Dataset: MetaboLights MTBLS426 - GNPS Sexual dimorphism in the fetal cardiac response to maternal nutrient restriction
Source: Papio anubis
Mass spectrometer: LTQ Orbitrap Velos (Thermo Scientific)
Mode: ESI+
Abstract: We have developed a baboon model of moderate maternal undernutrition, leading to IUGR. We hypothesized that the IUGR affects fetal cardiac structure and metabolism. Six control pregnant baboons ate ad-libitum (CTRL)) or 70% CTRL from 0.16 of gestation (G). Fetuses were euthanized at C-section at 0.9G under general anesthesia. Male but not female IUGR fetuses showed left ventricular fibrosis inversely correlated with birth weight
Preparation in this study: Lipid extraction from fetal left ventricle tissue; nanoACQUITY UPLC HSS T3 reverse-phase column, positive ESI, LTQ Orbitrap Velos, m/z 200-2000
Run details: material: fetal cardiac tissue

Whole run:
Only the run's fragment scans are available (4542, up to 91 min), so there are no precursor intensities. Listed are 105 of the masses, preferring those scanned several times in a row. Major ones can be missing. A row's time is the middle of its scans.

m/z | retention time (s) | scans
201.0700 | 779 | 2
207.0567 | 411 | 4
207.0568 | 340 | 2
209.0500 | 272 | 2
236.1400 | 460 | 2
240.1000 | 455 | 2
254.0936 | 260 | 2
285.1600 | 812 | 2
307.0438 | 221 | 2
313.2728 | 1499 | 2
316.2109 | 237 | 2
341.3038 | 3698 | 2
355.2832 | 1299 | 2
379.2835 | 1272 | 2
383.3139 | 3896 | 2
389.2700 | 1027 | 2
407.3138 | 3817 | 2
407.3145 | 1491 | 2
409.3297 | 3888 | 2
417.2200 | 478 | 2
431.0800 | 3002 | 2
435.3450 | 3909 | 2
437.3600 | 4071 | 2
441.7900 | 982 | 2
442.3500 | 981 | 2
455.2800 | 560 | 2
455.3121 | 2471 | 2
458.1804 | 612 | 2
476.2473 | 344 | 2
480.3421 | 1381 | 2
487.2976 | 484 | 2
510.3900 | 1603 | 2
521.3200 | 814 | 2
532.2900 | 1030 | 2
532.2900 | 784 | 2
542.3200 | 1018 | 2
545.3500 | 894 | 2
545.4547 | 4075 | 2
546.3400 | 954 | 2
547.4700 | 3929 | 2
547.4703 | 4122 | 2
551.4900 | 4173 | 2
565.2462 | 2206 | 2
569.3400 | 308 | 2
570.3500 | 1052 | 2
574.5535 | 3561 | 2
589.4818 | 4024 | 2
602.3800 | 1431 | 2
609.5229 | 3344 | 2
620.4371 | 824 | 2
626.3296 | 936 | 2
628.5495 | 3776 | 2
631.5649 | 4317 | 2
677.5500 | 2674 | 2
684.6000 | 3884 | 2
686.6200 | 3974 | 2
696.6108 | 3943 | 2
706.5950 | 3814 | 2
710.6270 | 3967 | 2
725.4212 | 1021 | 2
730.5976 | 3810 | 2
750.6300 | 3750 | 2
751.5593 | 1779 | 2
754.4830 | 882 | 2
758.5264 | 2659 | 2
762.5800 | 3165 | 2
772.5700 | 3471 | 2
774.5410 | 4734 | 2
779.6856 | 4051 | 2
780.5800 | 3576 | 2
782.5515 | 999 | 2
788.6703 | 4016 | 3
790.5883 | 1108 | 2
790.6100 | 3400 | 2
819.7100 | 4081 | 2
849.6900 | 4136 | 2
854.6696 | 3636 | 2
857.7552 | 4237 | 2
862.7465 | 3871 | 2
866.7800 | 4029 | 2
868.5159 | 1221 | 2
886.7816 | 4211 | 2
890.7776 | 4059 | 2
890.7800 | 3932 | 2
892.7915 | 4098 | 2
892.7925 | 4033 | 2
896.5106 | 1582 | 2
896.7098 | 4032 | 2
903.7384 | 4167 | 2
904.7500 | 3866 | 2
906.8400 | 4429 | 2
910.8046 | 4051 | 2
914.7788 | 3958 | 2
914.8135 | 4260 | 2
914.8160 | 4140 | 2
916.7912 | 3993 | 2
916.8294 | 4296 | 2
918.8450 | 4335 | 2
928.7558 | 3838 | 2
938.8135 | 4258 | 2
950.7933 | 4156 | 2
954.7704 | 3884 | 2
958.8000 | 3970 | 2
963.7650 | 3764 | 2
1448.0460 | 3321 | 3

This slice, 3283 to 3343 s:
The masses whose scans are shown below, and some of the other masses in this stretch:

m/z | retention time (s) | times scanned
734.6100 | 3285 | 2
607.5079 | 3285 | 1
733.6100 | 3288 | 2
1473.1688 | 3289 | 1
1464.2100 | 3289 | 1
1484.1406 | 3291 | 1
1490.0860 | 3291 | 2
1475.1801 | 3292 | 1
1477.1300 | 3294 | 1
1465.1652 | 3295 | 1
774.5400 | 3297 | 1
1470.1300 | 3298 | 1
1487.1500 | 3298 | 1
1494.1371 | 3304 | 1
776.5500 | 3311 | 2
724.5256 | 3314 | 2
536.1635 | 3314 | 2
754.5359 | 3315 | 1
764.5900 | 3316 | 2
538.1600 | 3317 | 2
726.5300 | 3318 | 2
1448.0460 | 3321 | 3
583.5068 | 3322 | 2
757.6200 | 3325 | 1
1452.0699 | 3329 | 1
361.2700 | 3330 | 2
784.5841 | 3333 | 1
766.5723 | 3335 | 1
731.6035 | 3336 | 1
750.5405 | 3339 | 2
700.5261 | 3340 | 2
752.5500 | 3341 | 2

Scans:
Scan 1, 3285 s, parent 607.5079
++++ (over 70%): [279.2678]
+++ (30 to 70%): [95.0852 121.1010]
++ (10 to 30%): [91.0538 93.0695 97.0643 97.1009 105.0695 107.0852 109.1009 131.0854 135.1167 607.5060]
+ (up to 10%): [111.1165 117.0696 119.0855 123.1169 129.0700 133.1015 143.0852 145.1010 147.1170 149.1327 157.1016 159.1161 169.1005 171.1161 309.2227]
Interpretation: Tentative composition C41H67O3+.
Peaks:
  m/z 607.5060 precursor
  m/z 279.2678 C19H35O+
  m/z 159.1161 C12H15+
  m/z 157.1016 C12H13+
  m/z 149.1327 C11H17+
  m/z 145.1010 C11H13+
  m/z 143.0852 C11H11+
  m/z 135.1167 C10H15+
  m/z 133.1015 C10H13+
  m/z 131.0854 C10H11+
  m/z 129.0700 C10H9+
  m/z 123.1169 C9H15+
  m/z 121.1010 C9H13+
  m/z 119.0855 C9H11+
  m/z 117.0696 C9H9+
  m/z 111.1165 C8H15+
  m/z 109.1009 C8H13+
  m/z 107.0852 C8H11+
  m/z 105.0695 C8H9+
  m/z 97.1009 C7H13+
  m/z 97.0643 C6H9O+
  m/z 95.0852 C7H11+
  m/z 93.0695 C7H9+
  m/z 91.0538 C7H7+

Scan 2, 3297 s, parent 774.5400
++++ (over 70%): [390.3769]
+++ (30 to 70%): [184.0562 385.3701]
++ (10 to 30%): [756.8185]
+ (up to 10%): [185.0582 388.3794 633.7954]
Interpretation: The ion is C45H77NO7P+. A better scan would help confirm this.

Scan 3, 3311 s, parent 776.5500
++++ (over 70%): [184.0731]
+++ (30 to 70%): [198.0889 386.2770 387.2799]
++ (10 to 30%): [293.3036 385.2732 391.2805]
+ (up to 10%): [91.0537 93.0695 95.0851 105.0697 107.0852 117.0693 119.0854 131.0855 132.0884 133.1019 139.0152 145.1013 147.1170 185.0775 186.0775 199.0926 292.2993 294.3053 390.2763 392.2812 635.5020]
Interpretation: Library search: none. Formula: undetermined. Fragments with one fitting formula: 119.0854 C9H11+, 107.0852 C8H11+, 105.0697 C8H9+, 93.0695 C7H9+, 91.0537 C7H7+.

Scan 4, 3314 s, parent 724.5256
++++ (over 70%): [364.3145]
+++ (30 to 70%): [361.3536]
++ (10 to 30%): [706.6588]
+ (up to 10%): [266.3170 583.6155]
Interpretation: Tentative composition C41H75NO7P+. A better scan would help confirm this.

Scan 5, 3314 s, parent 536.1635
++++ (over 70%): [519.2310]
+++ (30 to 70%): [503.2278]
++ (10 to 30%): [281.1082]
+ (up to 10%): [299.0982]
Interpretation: Likely siloxane background ion. A better scan would help confirm this. Confidence 0.93.

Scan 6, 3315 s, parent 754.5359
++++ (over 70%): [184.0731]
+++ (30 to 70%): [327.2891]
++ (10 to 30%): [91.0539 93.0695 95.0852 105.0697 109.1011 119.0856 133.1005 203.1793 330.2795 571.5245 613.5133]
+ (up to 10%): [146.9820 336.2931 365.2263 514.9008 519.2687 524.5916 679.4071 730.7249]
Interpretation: The ion is C42H77NO8P+. Confidence 1.00.
Peaks:
  m/z 365.2263 C28H29+
  m/z 330.2795 C22H36NO+
  m/z 327.2891 C20H39O3+
  m/z 203.1793 C15H23+
  m/z 184.0731 C5H15NO4P+
  m/z 133.1005 C10H13+
  m/z 119.0856 C9H11+
  m/z 109.1011 C8H13+
  m/z 105.0697 C8H9+
  m/z 95.0852 C7H11+
  m/z 93.0695 C7H9+
  m/z 91.0539 C7H7+

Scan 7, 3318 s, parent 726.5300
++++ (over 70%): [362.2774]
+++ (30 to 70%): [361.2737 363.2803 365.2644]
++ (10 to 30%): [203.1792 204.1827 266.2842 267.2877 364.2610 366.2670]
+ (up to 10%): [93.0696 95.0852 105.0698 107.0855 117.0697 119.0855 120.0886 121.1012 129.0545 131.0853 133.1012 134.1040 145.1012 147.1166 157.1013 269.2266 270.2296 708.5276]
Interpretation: Tentative composition C41H75NO7P+. The selected precursor is its M+2 isotope peak. Confidence 0.52.

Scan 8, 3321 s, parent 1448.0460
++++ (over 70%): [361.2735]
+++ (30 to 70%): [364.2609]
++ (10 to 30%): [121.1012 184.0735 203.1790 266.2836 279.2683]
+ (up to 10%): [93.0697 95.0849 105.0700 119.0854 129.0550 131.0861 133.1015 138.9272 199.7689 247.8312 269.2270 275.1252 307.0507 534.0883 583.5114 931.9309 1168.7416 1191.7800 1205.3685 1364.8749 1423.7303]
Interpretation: A weak lead: PE O-36:5, C41H74NO7P, [2M+H]+. This ion alone may not settle the call. Confidence 0.51.
Peaks:
  m/z 364.2609 C18H39NO4P+
  m/z 361.2735 C23H37O3+
  m/z 279.2683 C19H35O+
  m/z 266.2836 C18H36N+
  m/z 203.1790 C15H23+
  m/z 184.0735 C5H15NO4P+
  m/z 133.1015 C10H13+
  m/z 131.0861 C10H11+
  m/z 129.0550 C6H9O3+
  m/z 121.1012 C9H13+
  m/z 119.0854 C9H11+
  m/z 105.0700 C8H9+
  m/z 95.0849 C7H11+
  m/z 93.0697 C7H9+

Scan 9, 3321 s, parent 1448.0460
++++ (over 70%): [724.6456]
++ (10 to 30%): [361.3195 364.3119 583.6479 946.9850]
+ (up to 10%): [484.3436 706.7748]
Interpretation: Tentative composition C82H149N2O14P2+. This ion alone may not settle the call. Much of the strong signal is not assigned to this ion.

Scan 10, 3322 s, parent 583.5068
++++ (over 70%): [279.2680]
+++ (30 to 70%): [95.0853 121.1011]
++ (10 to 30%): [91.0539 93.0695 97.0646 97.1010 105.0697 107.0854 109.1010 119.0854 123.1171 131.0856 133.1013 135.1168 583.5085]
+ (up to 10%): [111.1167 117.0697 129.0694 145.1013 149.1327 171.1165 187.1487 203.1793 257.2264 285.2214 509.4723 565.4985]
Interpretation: Tentative composition C39H67O3+. Confidence 0.51.
Peaks:
  m/z 583.5085 precursor
  m/z 565.4985 C39H65O2+ (loss of H2O)
  m/z 509.4723 C36H61O+ (loss of C3H6O2)
  m/z 285.2214 C20H29O+
  m/z 279.2680 C19H35O+
  m/z 257.2264 C19H29+
  m/z 203.1793 C15H23+
  m/z 187.1487 C14H19+
  m/z 171.1165 C13H15+
  m/z 149.1327 C11H17+
  m/z 145.1013 C11H13+
  m/z 135.1168 C10H15+
  m/z 133.1013 C10H13+
  m/z 131.0856 C10H11+
  m/z 129.0694 C10H9+
  m/z 123.1171 C9H15+
  m/z 121.1011 C9H13+
  m/z 119.0854 C9H11+
  m/z 117.0697 C9H9+
  m/z 111.1167 C8H15+
  m/z 109.1010 C8H13+
  m/z 107.0854 C8H11+
  m/z 105.0697 C8H9+
  m/z 97.1010 C7H13+
  m/z 97.0646 C6H9O+
  m/z 95.0853 C7H11+
  m/z 93.0695 C7H9+
  m/z 91.0539 C7H7+

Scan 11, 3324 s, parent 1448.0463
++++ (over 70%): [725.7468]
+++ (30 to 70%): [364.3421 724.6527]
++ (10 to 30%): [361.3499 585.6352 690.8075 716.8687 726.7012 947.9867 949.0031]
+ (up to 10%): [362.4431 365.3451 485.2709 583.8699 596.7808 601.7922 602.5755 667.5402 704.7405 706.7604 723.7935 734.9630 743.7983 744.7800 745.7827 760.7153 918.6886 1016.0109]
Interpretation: Tentative composition C82H149N2O14P2+. This ion alone may not settle the call. Much of the strong signal is not assigned to this ion.

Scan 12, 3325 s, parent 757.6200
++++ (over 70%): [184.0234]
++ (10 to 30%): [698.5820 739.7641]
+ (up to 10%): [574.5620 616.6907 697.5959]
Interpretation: Tentative composition C43H86N2O6P+.

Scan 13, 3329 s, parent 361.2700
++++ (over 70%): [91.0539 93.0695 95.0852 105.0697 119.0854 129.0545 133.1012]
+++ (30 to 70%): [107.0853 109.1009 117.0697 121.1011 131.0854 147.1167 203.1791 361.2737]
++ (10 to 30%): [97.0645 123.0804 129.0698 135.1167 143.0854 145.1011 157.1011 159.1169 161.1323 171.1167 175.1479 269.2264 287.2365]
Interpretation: Tentative composition C23H37O3+. Confidence 0.78.
Peaks:
  m/z 361.2737 precursor
  m/z 287.2365 C20H31O+ (loss of C3H6O2)
  m/z 269.2264 C20H29+ (loss of C3H8O3)
  m/z 203.1791 C15H23+
  m/z 175.1479 C13H19+
  m/z 171.1167 C13H15+
  m/z 161.1323 C12H17+
  m/z 159.1169 C12H15+
  m/z 157.1011 C12H13+
  m/z 147.1167 C11H15+
  m/z 145.1011 C11H13+
  m/z 143.0854 C11H11+
  m/z 135.1167 C10H15+
  m/z 133.1012 C10H13+
  m/z 131.0854 C10H11+
  m/z 129.0698 C10H9+
  m/z 129.0545 C6H9O3+
  m/z 123.0804 C8H11O+
  m/z 121.1011 C9H13+
  m/z 119.0854 C9H11+
  m/z 117.0697 C9H9+
  m/z 109.1009 C8H13+
  m/z 107.0853 C8H11+
  m/z 105.0697 C8H9+
  m/z 97.0645 C6H9O+
  m/z 95.0852 C7H11+
  m/z 93.0695 C7H9+
  m/z 91.0539 C7H7+

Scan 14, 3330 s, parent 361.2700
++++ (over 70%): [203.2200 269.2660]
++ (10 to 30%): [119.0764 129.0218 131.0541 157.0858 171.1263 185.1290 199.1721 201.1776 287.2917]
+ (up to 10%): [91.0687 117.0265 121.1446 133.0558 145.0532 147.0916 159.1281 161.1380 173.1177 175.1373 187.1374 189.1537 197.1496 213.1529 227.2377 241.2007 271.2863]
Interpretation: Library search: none. Formula: undetermined. Fragments with one fitting formula: 173.1177 C9H17O3+, 157.0858 C8H13O3+, 147.0916 C9H11N2+.

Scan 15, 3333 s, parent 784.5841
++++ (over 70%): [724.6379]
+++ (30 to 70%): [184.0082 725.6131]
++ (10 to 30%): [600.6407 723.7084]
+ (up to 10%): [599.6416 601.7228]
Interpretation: Tentative composition C44H83NO8P+. Much of the strong signal is not assigned to this ion.

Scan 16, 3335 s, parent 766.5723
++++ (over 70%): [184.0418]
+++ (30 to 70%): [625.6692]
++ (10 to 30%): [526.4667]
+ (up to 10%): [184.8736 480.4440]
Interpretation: Tentative composition C44H81NO7P+. Much of the strong signal is not assigned to this ion.

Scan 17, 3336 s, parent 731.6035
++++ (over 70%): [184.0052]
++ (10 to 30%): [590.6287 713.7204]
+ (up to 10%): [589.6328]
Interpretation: The ion is C41H84N2O6P+. A better scan would help confirm this. Much of the strong signal is not assigned to this ion.

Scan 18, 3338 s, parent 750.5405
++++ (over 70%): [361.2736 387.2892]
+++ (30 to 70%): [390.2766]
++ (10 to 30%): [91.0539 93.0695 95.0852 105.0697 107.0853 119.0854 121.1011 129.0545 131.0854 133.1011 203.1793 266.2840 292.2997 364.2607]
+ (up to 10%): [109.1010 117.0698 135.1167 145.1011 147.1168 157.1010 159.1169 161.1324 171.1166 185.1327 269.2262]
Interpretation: The ion is C43H77NO7P+. Confidence 1.00. Likely class: Glycerophospholipids.
Peaks:
  m/z 387.2892 C25H39O3+
  m/z 364.2607 C18H39NO4P+
  m/z 361.2736 C23H37O3+
  m/z 292.2997 C20H38N+
  m/z 269.2262 C20H29+
  m/z 266.2840 C18H36N+
  m/z 203.1793 C15H23+
  m/z 185.1327 C14H17+
  m/z 171.1166 C13H15+
  m/z 161.1324 C12H17+
  m/z 159.1169 C12H15+
  m/z 157.1010 C12H13+
  m/z 147.1168 C11H15+
  m/z 145.1011 C11H13+
  m/z 135.1167 C10H15+
  m/z 133.1011 C10H13+
  m/z 131.0854 C10H11+
  m/z 129.0545 C6H9O3+
  m/z 121.1011 C9H13+
  m/z 119.0854 C9H11+
  m/z 117.0698 C9H9+
  m/z 109.1010 C8H13+
  m/z 107.0853 C8H11+
  m/z 105.0697 C8H9+
  m/z 95.0852 C7H11+
  m/z 93.0695 C7H9+
  m/z 91.0539 C7H7+

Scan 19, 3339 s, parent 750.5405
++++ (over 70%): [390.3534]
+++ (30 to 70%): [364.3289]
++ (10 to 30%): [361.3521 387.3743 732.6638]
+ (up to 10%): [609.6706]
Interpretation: The ion is C43H77NO7P+. A better scan would help confirm this.

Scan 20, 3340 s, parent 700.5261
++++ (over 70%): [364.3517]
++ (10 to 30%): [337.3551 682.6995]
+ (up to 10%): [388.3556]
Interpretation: The ion is C39H75NO7P+. A better scan would help confirm this. Much of the strong signal is not assigned to this ion.

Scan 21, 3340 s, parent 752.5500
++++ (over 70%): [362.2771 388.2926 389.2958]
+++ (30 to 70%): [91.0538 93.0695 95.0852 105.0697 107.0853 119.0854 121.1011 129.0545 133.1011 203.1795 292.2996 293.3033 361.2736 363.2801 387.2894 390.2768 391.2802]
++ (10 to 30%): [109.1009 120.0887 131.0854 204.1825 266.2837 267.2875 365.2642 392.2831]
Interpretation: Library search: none. Formula: undetermined. Fragments with one fitting formula: 133.1011 C10H13+, 131.0854 C10H11+, 129.0545 C6H9O3+, 121.1011 C9H13+, 119.0854 C9H11+, 109.1009 C8H13+, 107.0853 C8H11+, 105.0697 C8H9+, 95.0852 C7H11+, 93.0695 C7H9+, 91.0538 C7H7+. Often a marker: 91.0538 (benzyl or tropylium); isomers are possible.

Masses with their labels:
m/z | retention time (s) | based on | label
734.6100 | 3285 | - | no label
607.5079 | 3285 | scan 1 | tentatively C41H67O3+
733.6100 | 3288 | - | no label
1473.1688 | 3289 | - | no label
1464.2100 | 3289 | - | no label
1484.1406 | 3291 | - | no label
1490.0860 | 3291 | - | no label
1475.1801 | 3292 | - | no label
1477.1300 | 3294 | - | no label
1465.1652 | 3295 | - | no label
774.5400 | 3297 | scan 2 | probably C45H77NO7P+
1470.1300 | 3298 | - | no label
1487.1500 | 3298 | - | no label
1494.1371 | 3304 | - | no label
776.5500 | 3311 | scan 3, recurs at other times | no label (perhaps background, or a peak's tail)
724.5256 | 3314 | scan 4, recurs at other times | tentatively C41H75NO7P+ (perhaps background, or a peak's tail)
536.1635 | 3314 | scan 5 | probably a siloxane background ion
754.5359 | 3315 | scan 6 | C42H77NO8P+
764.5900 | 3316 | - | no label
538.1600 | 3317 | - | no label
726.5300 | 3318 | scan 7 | perhaps an isotope peak of C41H75NO7P+
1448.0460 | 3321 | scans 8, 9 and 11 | tentatively PE O-36:5, C41H74NO7P [2M+H]+
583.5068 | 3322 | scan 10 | tentatively C39H67O3+
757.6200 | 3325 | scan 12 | tentatively C43H86N2O6P+
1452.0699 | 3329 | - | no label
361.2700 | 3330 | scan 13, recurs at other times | tentatively C23H37O3+ (perhaps background, or a peak's tail)
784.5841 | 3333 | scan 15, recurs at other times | tentatively C44H83NO8P+ (the spectrum may be mixed) (perhaps background, or a peak's tail)
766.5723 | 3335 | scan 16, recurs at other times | tentatively C44H81NO7P+ (the spectrum may be mixed) (perhaps background, or a peak's tail)
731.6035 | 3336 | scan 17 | probably C41H84N2O6P+ (the spectrum may be mixed)
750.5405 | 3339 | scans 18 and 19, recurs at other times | C43H77NO7P+ (perhaps background, or a peak's tail)
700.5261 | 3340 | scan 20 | probably C39H75NO7P+ (the spectrum may be mixed)
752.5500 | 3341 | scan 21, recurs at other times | no label (perhaps background, or a peak's tail)